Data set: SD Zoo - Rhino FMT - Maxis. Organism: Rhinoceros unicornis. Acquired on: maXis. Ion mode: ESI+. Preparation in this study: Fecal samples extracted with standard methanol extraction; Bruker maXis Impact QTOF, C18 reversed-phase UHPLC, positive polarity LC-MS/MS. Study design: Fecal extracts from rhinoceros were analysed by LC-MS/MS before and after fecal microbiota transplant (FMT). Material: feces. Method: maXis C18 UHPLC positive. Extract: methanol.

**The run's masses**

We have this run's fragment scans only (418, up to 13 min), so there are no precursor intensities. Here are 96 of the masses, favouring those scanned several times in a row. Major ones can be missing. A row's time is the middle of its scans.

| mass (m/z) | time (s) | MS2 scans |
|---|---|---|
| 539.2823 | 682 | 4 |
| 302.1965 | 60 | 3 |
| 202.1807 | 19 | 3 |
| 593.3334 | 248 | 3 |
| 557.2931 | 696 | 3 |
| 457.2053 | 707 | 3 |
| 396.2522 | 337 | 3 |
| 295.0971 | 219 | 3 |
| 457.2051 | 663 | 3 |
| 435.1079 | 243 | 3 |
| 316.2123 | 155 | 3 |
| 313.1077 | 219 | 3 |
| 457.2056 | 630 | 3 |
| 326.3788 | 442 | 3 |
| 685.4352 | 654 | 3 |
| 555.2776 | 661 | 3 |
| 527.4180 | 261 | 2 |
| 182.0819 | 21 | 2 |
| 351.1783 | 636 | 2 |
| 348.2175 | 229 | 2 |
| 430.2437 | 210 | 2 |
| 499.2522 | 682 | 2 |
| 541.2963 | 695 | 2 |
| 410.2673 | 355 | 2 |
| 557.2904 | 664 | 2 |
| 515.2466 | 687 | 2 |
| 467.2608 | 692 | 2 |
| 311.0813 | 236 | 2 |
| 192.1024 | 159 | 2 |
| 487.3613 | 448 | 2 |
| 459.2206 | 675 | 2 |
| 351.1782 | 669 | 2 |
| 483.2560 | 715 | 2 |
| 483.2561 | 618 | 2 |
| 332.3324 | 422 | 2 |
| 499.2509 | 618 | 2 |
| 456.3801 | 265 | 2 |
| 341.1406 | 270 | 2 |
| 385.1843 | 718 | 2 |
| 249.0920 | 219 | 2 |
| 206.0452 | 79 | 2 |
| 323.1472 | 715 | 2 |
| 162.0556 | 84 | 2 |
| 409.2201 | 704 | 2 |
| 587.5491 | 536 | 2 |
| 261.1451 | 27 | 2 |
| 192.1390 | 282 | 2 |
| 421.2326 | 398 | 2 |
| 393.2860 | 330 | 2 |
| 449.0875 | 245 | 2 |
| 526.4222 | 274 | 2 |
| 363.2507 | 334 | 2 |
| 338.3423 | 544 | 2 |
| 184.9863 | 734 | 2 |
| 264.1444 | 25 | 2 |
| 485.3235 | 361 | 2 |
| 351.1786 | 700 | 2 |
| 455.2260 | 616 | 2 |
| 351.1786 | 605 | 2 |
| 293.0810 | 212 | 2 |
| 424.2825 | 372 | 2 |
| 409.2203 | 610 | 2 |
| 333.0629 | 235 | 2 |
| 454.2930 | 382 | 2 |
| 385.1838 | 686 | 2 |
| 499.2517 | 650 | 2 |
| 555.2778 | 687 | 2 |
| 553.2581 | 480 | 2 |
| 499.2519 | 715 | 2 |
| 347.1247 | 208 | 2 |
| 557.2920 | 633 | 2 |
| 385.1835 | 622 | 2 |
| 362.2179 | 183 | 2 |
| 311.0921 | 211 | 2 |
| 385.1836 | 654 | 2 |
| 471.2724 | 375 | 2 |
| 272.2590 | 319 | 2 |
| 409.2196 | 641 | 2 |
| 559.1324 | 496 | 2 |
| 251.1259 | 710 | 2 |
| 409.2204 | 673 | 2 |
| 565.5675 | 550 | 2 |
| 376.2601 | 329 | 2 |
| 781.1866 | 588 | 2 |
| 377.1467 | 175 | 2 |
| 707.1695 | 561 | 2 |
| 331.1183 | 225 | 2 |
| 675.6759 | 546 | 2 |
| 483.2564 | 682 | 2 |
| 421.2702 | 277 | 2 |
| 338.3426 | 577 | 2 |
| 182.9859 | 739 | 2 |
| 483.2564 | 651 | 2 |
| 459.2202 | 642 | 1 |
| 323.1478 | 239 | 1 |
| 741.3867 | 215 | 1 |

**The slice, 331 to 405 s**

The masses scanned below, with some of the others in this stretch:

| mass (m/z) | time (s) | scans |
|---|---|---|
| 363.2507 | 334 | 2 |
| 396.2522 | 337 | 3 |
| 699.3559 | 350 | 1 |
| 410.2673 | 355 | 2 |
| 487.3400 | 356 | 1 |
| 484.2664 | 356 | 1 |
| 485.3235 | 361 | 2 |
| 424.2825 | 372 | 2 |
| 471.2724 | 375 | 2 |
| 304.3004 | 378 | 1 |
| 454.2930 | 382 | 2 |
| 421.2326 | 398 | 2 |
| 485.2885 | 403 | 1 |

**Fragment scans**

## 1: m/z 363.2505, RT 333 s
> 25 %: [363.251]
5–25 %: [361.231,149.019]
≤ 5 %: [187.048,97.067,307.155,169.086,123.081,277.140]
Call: Best ion formula, uncertain: C20H36NaO4+. This scan alone may not settle the call.

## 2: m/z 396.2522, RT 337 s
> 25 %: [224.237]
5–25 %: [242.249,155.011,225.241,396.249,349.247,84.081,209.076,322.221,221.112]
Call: Likely formula C18H38NO6P ([M+H]+, ion C18H39NO6P+).
Fragment ions: 396.249 C18H39NO6P+ precursor; 242.249 C15H32NO+; 224.237 C15H30N+; 155.011 C3H8O5P+; 84.081 C5H10N+

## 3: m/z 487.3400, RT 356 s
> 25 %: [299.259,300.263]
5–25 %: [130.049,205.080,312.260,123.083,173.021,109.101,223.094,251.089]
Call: Likely formula C25H46N2O7 ([M+H]+, ion C25H47N2O7+). Class: Carboxylic acids and derivatives. This scan alone may not settle the call.
Fragment ions: 299.259 C18H35O3+; 223.094 C7H15N2O6+; 173.021 C5H5N2O5+; 130.049 C5H8NO3+; 123.083 C8H11O+; 109.101 C8H13+
Candidates for C25H46N2O7 [M+H]+, with the chance of each: 0.12 CCCCCCC(O)CCCCCCCCCCC(=O)NC(CCC(=O)NCC(=O)O)C(=O)O (in silico); 0.88 other

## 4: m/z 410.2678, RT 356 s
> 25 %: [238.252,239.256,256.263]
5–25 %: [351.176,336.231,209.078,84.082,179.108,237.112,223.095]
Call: Probably LPE O-14:1, C19H40NO6P, as [M+H]+.
Fragment ions: 336.231 C16H35NO4P+ loss of C3H6O2; 256.263 C16H34NO+; 238.252 C16H32N+; 179.108 C11H15O2+; 84.082 C5H10N+

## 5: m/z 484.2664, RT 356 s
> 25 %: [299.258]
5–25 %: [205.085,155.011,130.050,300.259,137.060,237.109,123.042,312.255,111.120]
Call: A weak lead: LPS 15:0, C21H42NO9P, [M+H]+.
Fragment ions: 312.255 C18H34NO3+; 299.258 C18H35O3+; 205.085 C12H13O3+; 155.011 C3H8O5P+; 130.050 C5H8NO3+

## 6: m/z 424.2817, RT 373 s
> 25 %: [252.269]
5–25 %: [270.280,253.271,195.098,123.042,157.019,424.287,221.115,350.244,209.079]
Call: Best ion formula, uncertain: C20H43NO6P+.
Fragment ions: 424.287 C20H43NO6P+ precursor; 350.244 C17H37NO4P+ loss of C3H6O2; 270.280 C17H36NO+; 252.269 C17H34N+

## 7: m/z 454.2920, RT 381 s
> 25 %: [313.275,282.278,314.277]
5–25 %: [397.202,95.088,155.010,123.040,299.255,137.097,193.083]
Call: Probably LPE 16:0, C21H44NO7P, as [M+H]+.
Fragment ions: 313.275 C19H37O3+; 282.278 C18H36NO+; 155.010 C3H8O5P+; 137.097 C9H13O+

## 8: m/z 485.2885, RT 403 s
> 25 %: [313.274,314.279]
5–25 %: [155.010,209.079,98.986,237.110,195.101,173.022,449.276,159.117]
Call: A weak lead: LPG 16:0, C22H45O9P, [M+H]+.
Fragment ions: 313.274 C19H37O3+; 159.117 C12H15+; 155.010 C3H8O5P+; 98.986 H4O4P+

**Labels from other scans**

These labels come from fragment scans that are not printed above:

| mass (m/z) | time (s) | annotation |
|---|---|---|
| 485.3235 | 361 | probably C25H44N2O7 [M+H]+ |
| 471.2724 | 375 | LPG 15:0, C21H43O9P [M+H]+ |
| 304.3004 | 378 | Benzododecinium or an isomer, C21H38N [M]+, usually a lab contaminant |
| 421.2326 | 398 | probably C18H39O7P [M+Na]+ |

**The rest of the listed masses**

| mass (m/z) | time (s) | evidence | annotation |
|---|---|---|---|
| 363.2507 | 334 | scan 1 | tentatively C20H36NaO4+ |
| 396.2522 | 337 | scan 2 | probably C18H38NO6P [M+H]+ |
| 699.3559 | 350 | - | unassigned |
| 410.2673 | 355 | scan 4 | likely LPE O-14:1, C19H40NO6P [M+H]+ |
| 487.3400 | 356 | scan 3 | probably C25H46N2O7 [M+H]+ |
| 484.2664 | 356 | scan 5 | tentatively LPS 15:0, C21H42NO9P [M+H]+ |
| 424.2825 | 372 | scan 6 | tentatively C20H43NO6P+ |
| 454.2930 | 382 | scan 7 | likely LPE 16:0, C21H44NO7P [M+H]+ |
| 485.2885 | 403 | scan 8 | tentatively LPG 16:0, C22H45O9P [M+H]+ |